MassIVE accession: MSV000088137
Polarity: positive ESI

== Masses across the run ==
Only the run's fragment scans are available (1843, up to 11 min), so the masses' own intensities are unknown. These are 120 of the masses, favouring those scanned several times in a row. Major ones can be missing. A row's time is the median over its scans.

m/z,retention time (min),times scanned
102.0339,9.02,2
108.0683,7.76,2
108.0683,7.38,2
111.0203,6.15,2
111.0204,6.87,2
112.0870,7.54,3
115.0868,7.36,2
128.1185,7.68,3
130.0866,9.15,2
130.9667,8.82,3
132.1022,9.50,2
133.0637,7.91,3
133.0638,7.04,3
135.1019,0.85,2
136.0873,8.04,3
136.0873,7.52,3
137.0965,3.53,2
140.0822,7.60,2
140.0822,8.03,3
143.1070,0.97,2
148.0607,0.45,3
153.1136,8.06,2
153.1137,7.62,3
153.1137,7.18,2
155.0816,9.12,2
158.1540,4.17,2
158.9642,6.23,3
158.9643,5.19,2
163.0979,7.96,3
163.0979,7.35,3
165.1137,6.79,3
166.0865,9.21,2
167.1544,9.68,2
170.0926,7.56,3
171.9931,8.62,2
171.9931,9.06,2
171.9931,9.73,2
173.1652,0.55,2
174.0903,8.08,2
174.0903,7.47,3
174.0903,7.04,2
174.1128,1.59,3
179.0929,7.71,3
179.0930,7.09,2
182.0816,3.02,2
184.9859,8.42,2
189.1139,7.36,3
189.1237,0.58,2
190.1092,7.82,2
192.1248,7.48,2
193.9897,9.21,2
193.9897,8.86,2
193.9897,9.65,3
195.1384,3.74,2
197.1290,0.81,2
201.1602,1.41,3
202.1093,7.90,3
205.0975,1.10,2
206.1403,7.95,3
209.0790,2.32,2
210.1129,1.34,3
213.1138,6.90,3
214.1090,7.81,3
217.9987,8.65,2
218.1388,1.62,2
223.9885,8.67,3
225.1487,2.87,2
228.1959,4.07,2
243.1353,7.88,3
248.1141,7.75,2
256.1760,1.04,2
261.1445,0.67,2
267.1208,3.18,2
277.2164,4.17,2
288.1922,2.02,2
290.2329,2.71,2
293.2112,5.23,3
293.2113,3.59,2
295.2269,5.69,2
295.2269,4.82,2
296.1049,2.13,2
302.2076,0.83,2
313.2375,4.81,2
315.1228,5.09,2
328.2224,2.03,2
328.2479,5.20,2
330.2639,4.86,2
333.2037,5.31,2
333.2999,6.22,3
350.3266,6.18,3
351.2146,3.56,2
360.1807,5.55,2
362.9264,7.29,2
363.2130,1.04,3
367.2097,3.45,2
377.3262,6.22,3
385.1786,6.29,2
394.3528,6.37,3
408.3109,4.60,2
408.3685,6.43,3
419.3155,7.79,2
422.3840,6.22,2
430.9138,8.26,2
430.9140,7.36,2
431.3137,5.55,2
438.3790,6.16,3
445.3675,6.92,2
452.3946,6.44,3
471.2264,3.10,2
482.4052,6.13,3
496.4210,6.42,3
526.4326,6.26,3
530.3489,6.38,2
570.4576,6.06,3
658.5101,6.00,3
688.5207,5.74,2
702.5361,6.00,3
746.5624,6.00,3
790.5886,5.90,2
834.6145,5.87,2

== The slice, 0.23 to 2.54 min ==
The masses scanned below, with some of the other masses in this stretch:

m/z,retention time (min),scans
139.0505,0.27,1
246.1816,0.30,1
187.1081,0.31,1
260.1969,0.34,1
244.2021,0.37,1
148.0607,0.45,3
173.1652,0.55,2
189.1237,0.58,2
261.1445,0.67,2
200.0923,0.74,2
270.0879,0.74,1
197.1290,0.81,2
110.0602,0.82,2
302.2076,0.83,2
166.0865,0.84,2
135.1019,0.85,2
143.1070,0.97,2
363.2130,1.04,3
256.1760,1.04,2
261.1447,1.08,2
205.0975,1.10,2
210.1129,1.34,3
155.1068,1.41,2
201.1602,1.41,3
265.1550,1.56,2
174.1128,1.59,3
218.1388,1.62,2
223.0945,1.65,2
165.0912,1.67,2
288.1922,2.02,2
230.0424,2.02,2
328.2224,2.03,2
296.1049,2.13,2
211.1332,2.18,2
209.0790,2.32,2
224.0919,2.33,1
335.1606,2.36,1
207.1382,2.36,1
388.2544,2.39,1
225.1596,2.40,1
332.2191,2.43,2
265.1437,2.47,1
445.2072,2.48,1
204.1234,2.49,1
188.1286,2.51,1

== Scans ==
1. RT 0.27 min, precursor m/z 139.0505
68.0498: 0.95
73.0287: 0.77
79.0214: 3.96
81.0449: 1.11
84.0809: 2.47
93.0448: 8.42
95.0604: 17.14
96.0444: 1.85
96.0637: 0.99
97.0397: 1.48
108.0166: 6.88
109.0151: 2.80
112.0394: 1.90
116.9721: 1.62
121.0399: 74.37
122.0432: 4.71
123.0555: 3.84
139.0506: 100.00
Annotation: Putatively Urocanic acid (C6H6N2O2, [M+H]+): O=C(O)C=Cc1c[nH]cn1.
Fragment ions:
- m/z 93.0448 C5H5N2+ (loss of CH2O2)
- m/z 95.0604 C5H7N2+ (loss of CO2)
- m/z 97.0397 C4H5N2O+ (loss of C2H2O)
- m/z 121.0399 C6H5N2O+ (loss of H2O)
- m/z 139.0506 C6H7N2O2+ (precursor)

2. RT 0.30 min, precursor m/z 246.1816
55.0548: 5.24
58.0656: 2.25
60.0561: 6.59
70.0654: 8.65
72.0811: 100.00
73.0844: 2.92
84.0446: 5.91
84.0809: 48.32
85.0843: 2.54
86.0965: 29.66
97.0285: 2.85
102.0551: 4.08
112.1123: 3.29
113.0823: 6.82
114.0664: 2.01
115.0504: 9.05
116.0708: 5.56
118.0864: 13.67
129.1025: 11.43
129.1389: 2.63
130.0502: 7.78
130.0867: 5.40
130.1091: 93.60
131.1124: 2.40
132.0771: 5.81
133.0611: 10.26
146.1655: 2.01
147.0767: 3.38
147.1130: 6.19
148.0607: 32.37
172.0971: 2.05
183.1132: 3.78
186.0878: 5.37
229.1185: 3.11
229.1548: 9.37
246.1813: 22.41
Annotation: C11H24N3O3+; most likely C11H23N3O3 as [M+H]+. No structure assigned.
Fragment ions:
- m/z 55.0548 C4H7+
- m/z 70.0654 C4H8N+
- m/z 72.0811 C4H10N+
- m/z 84.0446 C4H6NO+
- m/z 84.0809 C5H10N+
- m/z 86.0965 C5H12N+
- m/z 102.0551 C4H8NO2+
- m/z 115.0504 C4H7N2O2+
- m/z 116.0708 C5H10NO2+
- m/z 118.0864 C5H12NO2+
- m/z 129.1025 C6H13N2O+
- m/z 130.0502 C5H8NO3+
- m/z 130.0867 C6H12NO2+
- m/z 132.0771 C4H10N3O2+
- m/z 133.0611 C4H9N2O3+
- m/z 147.1130 C6H15N2O2+ (loss of C5H9NO)
- m/z 229.1548 C11H21N2O3+ (loss of NH3)
- m/z 246.1813 C11H24N3O3+ (precursor)

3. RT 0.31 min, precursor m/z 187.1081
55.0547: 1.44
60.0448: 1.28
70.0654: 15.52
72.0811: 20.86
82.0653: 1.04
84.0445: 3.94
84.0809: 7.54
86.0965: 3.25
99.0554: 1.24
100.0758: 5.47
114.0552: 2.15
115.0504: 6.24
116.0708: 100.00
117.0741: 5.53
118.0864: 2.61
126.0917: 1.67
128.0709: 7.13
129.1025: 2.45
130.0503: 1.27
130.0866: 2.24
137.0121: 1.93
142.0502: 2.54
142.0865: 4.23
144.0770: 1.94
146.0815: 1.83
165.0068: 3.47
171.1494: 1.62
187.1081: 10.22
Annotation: C8H15N2O3+; most likely C8H14N2O3 as [M+H]+. No structure assigned. Likely class: Carboxylic acids and derivatives.
Fragment ions:
- m/z 70.0654 C4H8N+
- m/z 72.0811 C4H10N+
- m/z 84.0809 C5H10N+
- m/z 100.0758 C5H10NO+ (loss of C3H5NO2)
- m/z 115.0504 C4H7N2O2+ (loss of C4H8O)
- m/z 116.0708 C5H10NO2+ (loss of C3H5NO)
- m/z 128.0709 C6H10NO2+ (loss of C2H5NO)
- m/z 142.0865 C7H12NO2+ (loss of CH3NO)
- m/z 187.1081 C8H15N2O3+ (precursor)
Ranked candidates for C8H14N2O3 [M+H]+:
- Alanyl-proline, CC(N)C(=O)N1CCCC1C(=O)O: 0.47
- 1-[2-(methylamino)acetyl]pyrrolidine-2-carboxylic acid, CNCC(=O)N1CCCC1C(=O)O: 0.04
- none of these: 0.49

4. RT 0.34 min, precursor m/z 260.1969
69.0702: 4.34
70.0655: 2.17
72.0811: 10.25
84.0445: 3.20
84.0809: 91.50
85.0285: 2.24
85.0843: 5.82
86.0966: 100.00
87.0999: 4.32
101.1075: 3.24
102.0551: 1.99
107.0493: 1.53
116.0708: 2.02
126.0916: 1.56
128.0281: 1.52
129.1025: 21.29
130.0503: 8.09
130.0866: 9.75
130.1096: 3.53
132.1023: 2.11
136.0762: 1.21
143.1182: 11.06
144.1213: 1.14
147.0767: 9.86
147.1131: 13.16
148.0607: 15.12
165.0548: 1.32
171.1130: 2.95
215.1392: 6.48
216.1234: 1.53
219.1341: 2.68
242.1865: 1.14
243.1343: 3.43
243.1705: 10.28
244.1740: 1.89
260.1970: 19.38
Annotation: C12H26N3O3+; most likely C12H25N3O3 as [M+H]+. No structure assigned.
Fragment ions:
- m/z 69.0702 C5H9+
- m/z 72.0811 C4H10N+
- m/z 84.0809 C5H10N+
- m/z 86.0966 C5H12N+
- m/z 129.1025 C6H13N2O+
- m/z 130.0503 C5H8NO3+
- m/z 130.0866 C6H12NO2+
- m/z 143.1182 C7H15N2O+
- m/z 147.0767 C5H11N2O3+
- m/z 147.1131 C6H15N2O2+
- m/z 215.1392 C10H19N2O3+ (loss of C2H7N)
- m/z 243.1705 C12H23N2O3+ (loss of NH3)
- m/z 260.1970 C12H26N3O3+ (precursor)
Ranked candidates for C12H25N3O3 [M+H]+:
- isoleucyl-lysine, CCC(C)C(N)C(=O)NC(CCCCN)C(=O)O: 0.17
- leucyllysine, CC(C)CC(N)C(=O)NC(CCCCN)C(=O)O: 0.10
- H-Lys-Leu-OH, CC(C)CC(NC(=O)C(N)CCCCN)C(=O)O: 0.04
- Lysyl-Isoleucine, CCC(C)C(NC(=O)C(N)CCCCN)C(=O)O: 0.04
- none of these: 0.65

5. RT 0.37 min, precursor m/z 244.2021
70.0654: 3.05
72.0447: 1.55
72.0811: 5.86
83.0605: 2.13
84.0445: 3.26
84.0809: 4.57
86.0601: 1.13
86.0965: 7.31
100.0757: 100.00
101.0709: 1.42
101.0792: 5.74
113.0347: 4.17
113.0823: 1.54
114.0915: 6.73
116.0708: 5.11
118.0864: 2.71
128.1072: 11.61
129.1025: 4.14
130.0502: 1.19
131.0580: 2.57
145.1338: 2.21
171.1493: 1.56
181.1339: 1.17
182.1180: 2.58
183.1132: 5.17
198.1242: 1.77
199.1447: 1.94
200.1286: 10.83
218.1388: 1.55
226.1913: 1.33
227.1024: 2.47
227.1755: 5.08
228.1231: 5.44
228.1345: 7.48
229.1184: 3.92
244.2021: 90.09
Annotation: C12H26N3O2+; most likely C12H25N3O2 as [M+H]+. No structure assigned.
Fragment ions:
- m/z 72.0811 C4H10N+
- m/z 84.0809 C5H10N+
- m/z 86.0965 C5H12N+
- m/z 100.0757 C5H10NO+
- m/z 113.0347 C4H5N2O2+
- m/z 114.0915 C6H12NO+
- m/z 116.0708 C5H10NO2+
- m/z 128.1072 C7H14NO+
- m/z 129.1025 C6H13N2O+
- m/z 227.1755 C12H23N2O2+ (loss of NH3)
- m/z 244.2021 C12H26N3O2+ (precursor)
Ranked candidates for C12H25N3O2 [M+H]+:
- CCC(=O)NCCCCNCCCNC(C)=O (in silico): 0.17
- CCC(=O)NCCCNCCCCNC(C)=O (in silico): 0.04
- none of these: 0.79

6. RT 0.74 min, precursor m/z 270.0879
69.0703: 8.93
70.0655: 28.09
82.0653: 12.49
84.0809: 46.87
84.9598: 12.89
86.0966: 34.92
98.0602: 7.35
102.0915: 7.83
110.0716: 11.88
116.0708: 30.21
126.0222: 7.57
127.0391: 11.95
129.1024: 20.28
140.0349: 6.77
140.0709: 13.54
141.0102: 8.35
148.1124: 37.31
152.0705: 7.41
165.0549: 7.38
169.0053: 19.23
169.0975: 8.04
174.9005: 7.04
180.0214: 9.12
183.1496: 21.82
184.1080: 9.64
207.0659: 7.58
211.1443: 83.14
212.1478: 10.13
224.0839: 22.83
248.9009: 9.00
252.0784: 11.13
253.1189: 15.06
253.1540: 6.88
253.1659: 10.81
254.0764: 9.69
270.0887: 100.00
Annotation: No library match. Formula: undetermined. Neutral losses: H2O to 252.0784. Fragments with one fitting formula: 152.0705 C8H10NO2+, 148.1124 C10H14N+, 140.0709 C7H10NO2+, 140.0349 C6H6NO3+, 127.0391 C6H7O3+, 116.0708 C5H10NO2+, 102.0915 C5H12NO+, 98.0602 C5H8NO+, 86.0966 C5H12N+, 84.0809 C5H10N+, 82.0653 C5H8N+, 70.0655 C4H8N+, 69.0703 C5H9+. Possible markers: 86.0966 (leucine or isoleucine immonium), 84.0809 (lysine or pipecolate immonium), 70.0655 (proline immonium).

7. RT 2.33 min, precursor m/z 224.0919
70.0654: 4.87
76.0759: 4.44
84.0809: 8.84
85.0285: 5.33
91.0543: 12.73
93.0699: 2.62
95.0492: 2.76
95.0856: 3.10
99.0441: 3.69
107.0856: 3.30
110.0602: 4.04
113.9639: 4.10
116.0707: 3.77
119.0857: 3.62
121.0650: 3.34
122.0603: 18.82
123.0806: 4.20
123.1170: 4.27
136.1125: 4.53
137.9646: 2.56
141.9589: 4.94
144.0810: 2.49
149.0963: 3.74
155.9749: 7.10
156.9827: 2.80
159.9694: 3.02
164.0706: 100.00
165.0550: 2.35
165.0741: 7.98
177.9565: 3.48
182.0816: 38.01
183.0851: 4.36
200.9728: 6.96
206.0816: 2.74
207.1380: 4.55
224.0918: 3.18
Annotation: C11H14NO4+; most likely C11H13NO4 as [M+H]+. No structure assigned. Likely class: Phenylpropanoic acids.
Fragment ions:
- m/z 70.0654 C4H8N+
- m/z 76.0759 C3H10NO+
- m/z 84.0809 C5H10N+
- m/z 85.0285 C4H5O2+
- m/z 91.0543 C7H7+
- m/z 110.0602 C6H8NO+
- m/z 122.0603 C7H8NO+
- m/z 123.0806 C8H11O+
- m/z 136.1125 C9H14N+ (loss of C2O4)
- m/z 164.0706 C9H10NO2+ (loss of C2H4O2)
- m/z 182.0816 C9H12NO3+ (loss of C2H2O)
- m/z 224.0918 C11H14NO4+ (precursor)
Ranked candidates for C11H13NO4 [M+H]+:
- 3-(3-acetamido-4-hydroxyphenyl)propanoic acid, CC(=O)Nc1cc(CCC(=O)O)ccc1O: 0.25
- none of these: 0.75

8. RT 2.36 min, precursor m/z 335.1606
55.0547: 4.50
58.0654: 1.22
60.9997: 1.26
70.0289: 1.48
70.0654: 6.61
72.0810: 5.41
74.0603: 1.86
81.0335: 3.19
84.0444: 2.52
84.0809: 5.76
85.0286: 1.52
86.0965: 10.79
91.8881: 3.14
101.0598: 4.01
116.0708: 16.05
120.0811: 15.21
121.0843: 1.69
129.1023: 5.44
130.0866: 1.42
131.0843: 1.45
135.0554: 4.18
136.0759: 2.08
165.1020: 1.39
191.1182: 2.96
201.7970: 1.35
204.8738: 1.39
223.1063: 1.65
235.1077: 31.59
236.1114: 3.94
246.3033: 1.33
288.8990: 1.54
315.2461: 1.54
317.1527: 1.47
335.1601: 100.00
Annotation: Best ion formula, uncertain: C17H23N2O5+. Another ion of the same compound would help confirm this.
Fragment ions:
- m/z 55.0547 C4H7+
- m/z 70.0289 C3H4NO+
- m/z 70.0654 C4H8N+
- m/z 72.0810 C4H10N+
- m/z 74.0603 C3H8NO+
- m/z 81.0335 C5H5O+
- m/z 84.0444 C4H6NO+
- m/z 84.0809 C5H10N+
- m/z 85.0286 C4H5O2+
- m/z 86.0965 C5H12N+
- m/z 101.0598 C5H9O2+
- m/z 116.0708 C5H10NO2+
- m/z 120.0811 C8H10N+
- m/z 129.1023 C6H13N2O+
- m/z 130.0866 C6H12NO2+
- m/z 135.0554 C7H7N2O+
- m/z 136.0759 C8H10NO+
- m/z 165.1020 C9H13N2O+
- m/z 191.1182 C11H15N2O+
- m/z 235.1077 C12H15N2O3+
- m/z 335.1601 C17H23N2O5+ (precursor)

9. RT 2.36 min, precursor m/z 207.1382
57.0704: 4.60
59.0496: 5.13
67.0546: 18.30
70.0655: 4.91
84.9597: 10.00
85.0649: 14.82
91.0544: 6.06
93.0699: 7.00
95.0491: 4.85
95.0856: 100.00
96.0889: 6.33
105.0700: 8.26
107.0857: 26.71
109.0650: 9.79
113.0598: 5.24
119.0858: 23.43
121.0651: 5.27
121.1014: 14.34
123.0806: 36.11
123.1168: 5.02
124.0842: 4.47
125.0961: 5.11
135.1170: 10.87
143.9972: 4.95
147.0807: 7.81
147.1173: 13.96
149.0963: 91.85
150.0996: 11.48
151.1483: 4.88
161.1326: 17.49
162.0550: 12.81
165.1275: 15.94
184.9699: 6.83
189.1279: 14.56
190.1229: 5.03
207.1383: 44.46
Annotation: Composition C13H19O2+; not identified further.
Fragment ions:
- m/z 57.0704 C4H9+
- m/z 59.0496 C3H7O+
- m/z 67.0546 C5H7+
- m/z 85.0649 C5H9O+
- m/z 91.0544 C7H7+
- m/z 93.0699 C7H9+
- m/z 95.0491 C6H7O+
- m/z 95.0856 C7H11+
- m/z 105.0700 C8H9+
- m/z 107.0857 C8H11+
- m/z 109.0650 C7H9O+ (loss of C6H10O)
- m/z 113.0598 C6H9O2+ (loss of C7H10)
- m/z 119.0858 C9H11+ (loss of C4H8O2)
- m/z 121.0651 C8H9O+ (loss of C5H10O)
- m/z 121.1014 C9H13+ (loss of C4H6O2)
- m/z 123.0806 C8H11O+ (loss of C5H8O)
- m/z 123.1168 C9H15+ (loss of C4H4O2)
- m/z 125.0961 C8H13O+ (loss of C5H6O)
- m/z 135.1170 C10H15+ (loss of C3H4O2)
- m/z 147.0807 C10H11O+ (loss of C3H8O)
- m/z 147.1173 C11H15+ (loss of C2H4O2)
- m/z 149.0963 C10H13O+ (loss of C3H6O)
- m/z 151.1483 C11H19+ (loss of C2O2)
- m/z 161.1326 C12H17+ (loss of CH2O2)
- m/z 165.1275 C11H17O+ (loss of C2H2O)
- m/z 189.1279 C13H17O+ (loss of H2O)
- m/z 207.1383 C13H19O2+ (precursor)

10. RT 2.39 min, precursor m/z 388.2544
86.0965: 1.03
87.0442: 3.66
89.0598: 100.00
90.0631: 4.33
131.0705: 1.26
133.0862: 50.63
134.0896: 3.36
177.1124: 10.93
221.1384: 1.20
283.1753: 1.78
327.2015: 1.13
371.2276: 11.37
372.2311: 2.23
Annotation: [M+NH4]+ of C16H34O9: Octaethylene glycol, OCCOCCOCCOCCOCCOCCOCCOCCO.
Fragment ions:
- m/z 89.0598 C4H9O2+
- m/z 133.0862 C6H13O3+
- m/z 177.1124 C8H17O4+
- m/z 371.2276 C16H35O9+ (loss of NH3)
Ranked candidates for C16H34O9 [M+NH4]+:
- Octaethylene glycol, OCCOCCOCCOCCOCCOCCOCCOCCO: 0.90
- none of these: 0.10

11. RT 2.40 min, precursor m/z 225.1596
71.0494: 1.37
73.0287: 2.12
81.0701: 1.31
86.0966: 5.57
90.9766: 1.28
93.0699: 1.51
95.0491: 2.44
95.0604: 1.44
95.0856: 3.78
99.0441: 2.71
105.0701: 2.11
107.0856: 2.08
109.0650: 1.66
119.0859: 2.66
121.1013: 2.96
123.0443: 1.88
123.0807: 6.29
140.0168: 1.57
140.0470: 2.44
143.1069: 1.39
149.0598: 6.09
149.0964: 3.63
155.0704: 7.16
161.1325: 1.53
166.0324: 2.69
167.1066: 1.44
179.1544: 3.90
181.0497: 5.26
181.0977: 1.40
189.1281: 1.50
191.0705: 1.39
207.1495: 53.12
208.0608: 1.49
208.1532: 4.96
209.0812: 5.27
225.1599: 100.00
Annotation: C12H21N2O2+; most likely C12H20N2O2 as [M+H]+. No structure assigned.
Fragment ions:
- m/z 86.0966 C5H12N+
- m/z 95.0491 C6H7O+
- m/z 95.0856 C7H11+
- m/z 99.0441 C5H7O2+
- m/z 119.0859 C9H11+
- m/z 121.1013 C9H13+
- m/z 123.0807 C8H11O+
- m/z 149.0964 C10H13O+ (loss of C2H8N2O)
- m/z 179.1544 C11H19N2+ (loss of CH2O2)
- m/z 207.1495 C12H19N2O+ (loss of H2O)
- m/z 225.1599 C12H21N2O2+ (precursor)

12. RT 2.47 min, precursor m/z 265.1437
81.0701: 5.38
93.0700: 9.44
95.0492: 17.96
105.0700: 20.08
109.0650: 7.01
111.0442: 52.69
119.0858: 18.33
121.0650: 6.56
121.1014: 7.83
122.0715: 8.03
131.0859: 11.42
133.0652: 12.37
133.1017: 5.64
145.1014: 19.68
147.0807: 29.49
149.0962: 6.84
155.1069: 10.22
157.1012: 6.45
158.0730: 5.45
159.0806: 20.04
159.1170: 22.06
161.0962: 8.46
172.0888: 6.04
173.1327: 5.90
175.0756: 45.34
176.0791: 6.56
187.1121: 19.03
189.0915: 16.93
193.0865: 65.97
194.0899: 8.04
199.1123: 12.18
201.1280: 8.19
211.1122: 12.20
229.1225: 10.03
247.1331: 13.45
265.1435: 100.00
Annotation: Composition C15H21O4+; not identified further.
Fragment ions:
- m/z 81.0701 C6H9+
- m/z 93.0700 C7H9+
- m/z 95.0492 C6H7O+
- m/z 105.0700 C8H9+
- m/z 109.0650 C7H9O+
- m/z 111.0442 C6H7O2+
- m/z 119.0858 C9H11+
- m/z 121.0650 C8H9O+
- m/z 121.1014 C9H13+
- m/z 131.0859 C10H11+
- m/z 133.0652 C9H9O+
- m/z 133.1017 C10H13+
- m/z 145.1014 C11H13+
- m/z 147.0807 C10H11O+
- m/z 149.0962 C10H13O+
- m/z 155.1069 C9H15O2+
- m/z 157.1012 C12H13+
- m/z 159.0806 C11H11O+
- m/z 159.1170 C12H15+
- m/z 161.0962 C11H13O+
- m/z 173.1327 C13H17+ (loss of C2H4O4)
- m/z 175.0756 C11H11O2+ (loss of C4H10O2)
- m/z 187.1121 C13H15O+ (loss of C2H6O3)
- m/z 189.0915 C12H13O2+ (loss of C3H8O2)
- m/z 193.0865 C11H13O3+ (loss of C4H8O)
- m/z 199.1123 C14H15O+
- m/z 201.1280 C14H17O+ (loss of CH2O2 + H2O)
- m/z 211.1122 C15H15O+ (loss of 3 H2O)
- m/z 229.1225 C15H17O2+ (loss of 2 H2O)
- m/z 247.1331 C15H19O3+ (loss of H2O)
- m/z 265.1435 C15H21O4+ (precursor)

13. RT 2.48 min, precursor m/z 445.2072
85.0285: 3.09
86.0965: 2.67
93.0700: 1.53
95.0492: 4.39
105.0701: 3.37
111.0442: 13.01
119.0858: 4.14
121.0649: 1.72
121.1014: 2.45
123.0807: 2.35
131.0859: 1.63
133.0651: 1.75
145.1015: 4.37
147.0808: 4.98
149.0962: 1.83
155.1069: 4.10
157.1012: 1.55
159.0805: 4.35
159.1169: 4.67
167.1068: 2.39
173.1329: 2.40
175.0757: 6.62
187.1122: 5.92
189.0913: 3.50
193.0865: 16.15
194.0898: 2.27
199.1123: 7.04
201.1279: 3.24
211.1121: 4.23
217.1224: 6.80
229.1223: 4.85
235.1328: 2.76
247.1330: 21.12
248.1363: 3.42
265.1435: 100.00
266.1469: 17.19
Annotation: Level 2: C21H32O10 | [M+H]+ | CC(C=CC1(O)C2(C)COC1(C)CC(OC1OC(CO)C(O)C(O)C1O)C2)=CC(=O)O Isomers are not excluded. Compound class: Lipids and lipid-like molecules / Prenol lipids.
Fragment ions:
- m/z 85.0285 C4H5O2+
- m/z 95.0492 C6H7O+
- m/z 105.0701 C8H9+
- m/z 111.0442 C6H7O2+
- m/z 119.0858 C9H11+
- m/z 121.0649 C8H9O+
- m/z 121.1014 C9H13+
- m/z 123.0807 C8H11O+
- m/z 131.0859 C10H11+
- m/z 133.0651 C9H9O+
- m/z 145.1015 C11H13+
- m/z 147.0808 C10H11O+
- m/z 157.1012 C12H13+
- m/z 159.0805 C11H11O+
- m/z 159.1169 C12H15+
- m/z 173.1329 C13H17+
- m/z 175.0757 C11H11O2+
- m/z 187.1122 C13H15O+
- m/z 189.0913 C12H13O2+
- m/z 193.0865 C11H13O3+
- m/z 199.1123 C14H15O+
- m/z 201.1279 C14H17O+
- m/z 211.1121 C15H15O+
- m/z 217.1224 C14H17O2+
- m/z 229.1223 C15H17O2+
- m/z 247.1330 C15H19O3+
- m/z 265.1435 C15H21O4+

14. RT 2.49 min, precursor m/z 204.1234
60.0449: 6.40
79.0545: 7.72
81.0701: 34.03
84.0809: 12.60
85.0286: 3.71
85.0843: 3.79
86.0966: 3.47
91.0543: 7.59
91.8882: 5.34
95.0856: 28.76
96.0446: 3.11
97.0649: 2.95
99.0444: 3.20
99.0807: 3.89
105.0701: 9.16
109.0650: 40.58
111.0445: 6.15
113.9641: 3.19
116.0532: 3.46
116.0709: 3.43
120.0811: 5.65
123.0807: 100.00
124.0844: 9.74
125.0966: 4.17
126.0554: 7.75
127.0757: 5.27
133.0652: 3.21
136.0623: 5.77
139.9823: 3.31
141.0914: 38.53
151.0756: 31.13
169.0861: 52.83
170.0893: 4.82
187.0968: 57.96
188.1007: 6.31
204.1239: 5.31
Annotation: Composition C9H18NO4+; not identified further.
Fragment ions:
- m/z 79.0545 C6H7+
- m/z 81.0701 C6H9+
- m/z 91.0543 C7H7+
- m/z 95.0856 C7H11+
- m/z 105.0701 C8H9+
- m/z 109.0650 C7H9O+
- m/z 111.0445 C6H7O2+
- m/z 123.0807 C8H11O+
- m/z 125.0966 C8H13O+ (loss of CH5NO3)
- m/z 127.0757 C7H11O2+ (loss of C2H7NO2)
- m/z 141.0914 C8H13O2+ (loss of CH5NO2)
- m/z 151.0756 C9H11O2+ (loss of 2 H2O + NH3)
- m/z 169.0861 C9H13O3+ (loss of H2O + NH3)
- m/z 187.0968 C9H15O4+ (loss of NH3)
- m/z 204.1239 C9H18NO4+ (precursor)

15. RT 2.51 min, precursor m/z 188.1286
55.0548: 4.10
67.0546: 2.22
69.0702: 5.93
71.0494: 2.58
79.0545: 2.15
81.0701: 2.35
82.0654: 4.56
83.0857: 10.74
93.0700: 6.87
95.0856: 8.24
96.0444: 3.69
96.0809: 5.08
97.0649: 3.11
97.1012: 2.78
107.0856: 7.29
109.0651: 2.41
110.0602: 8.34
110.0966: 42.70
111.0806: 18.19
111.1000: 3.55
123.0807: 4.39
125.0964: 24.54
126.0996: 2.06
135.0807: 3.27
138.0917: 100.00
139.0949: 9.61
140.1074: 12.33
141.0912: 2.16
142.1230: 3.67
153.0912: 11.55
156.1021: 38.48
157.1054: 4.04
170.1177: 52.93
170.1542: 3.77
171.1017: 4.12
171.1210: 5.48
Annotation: C9H18NO3+; most likely C9H17NO3 as [M+H]+. No structure assigned.
Fragment ions:
- m/z 55.0548 C4H7+
- m/z 69.0702 C5H9+
- m/z 82.0654 C5H8N+
- m/z 83.0857 C6H11+
- m/z 93.0700 C7H9+
- m/z 95.0856 C7H11+ (loss of C2H7NO3)
- m/z 96.0809 C6H10N+ (loss of C3H8O3)
- m/z 107.0856 C8H11+
- m/z 110.0602 C6H8NO+
- m/z 110.0966 C7H12N+ (loss of C2H6O3)
- m/z 111.0806 C7H11O+ (loss of C2H7NO2)
- m/z 123.0807 C8H11O+
- m/z 125.0964 C8H13O+ (loss of CH5NO2)
- m/z 138.0917 C8H12NO+
- m/z 140.1074 C8H14NO+ (loss of CH4O2)
- m/z 153.0912 C9H13O2+ (loss of H2O + NH3)
- m/z 156.1021 C8H14NO2+ (loss of CH4O)
- m/z 170.1177 C9H16NO2+ (loss of H2O)
- m/z 171.1017 C9H15O3+ (loss of NH3)

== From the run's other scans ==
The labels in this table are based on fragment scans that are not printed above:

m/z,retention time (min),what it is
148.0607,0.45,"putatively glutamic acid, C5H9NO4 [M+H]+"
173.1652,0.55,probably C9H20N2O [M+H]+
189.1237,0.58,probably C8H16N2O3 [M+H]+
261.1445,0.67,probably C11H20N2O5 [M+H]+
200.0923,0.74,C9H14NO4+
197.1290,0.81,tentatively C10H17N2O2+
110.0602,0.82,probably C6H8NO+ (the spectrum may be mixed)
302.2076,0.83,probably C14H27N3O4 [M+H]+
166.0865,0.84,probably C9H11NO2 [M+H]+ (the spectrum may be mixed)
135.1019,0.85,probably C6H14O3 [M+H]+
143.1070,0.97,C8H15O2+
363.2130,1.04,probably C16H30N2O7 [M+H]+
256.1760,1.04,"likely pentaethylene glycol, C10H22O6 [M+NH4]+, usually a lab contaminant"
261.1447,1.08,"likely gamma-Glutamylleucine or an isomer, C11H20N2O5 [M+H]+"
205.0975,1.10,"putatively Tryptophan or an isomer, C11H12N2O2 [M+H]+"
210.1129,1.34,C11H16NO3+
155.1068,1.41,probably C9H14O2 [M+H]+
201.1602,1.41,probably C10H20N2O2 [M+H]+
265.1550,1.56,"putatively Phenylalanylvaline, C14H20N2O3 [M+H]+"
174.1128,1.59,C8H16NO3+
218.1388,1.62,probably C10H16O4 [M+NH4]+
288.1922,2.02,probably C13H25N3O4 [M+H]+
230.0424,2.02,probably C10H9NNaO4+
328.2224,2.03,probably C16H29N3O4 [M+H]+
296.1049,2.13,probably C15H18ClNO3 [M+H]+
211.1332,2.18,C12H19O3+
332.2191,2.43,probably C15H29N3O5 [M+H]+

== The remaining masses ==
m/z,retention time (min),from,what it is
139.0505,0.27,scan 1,"putatively Urocanic acid, C6H6N2O2 [M+H]+"
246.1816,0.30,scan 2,probably C11H23N3O3 [M+H]+
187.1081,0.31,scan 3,probably C8H14N2O3 [M+H]+
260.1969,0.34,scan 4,probably C12H25N3O3 [M+H]+
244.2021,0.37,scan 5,probably C12H25N3O2 [M+H]+
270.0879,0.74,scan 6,unlabelled
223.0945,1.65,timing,probably [M+Na]+ of the molecule that gives 218.1388 (C10H16O4)
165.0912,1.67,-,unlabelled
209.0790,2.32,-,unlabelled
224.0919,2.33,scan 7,probably C11H13NO4 [M+H]+
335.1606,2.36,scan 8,tentatively C17H23N2O5+
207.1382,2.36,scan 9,C13H19O2+
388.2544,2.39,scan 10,"Octaethylene glycol, C16H34O9 [M+NH4]+, usually a lab contaminant"
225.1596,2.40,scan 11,probably C12H20N2O2 [M+H]+
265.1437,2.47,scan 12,C15H21O4+
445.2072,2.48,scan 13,"putatively CC(C=CC1(O)C2(C)COC1(C)CC(OC1OC(CO)C(O)C(O)C1O)C2)=CC(=O)O or an isomer, C21H32O10 [M+H]+"
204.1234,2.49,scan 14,C9H18NO4+
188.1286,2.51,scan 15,probably C9H17NO3 [M+H]+

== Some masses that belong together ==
- At 1.62 min, 2 masses probably come from one molecule, C10H16O4: 218.1388 [M+NH4]+ and 223.0945 [M+Na]+.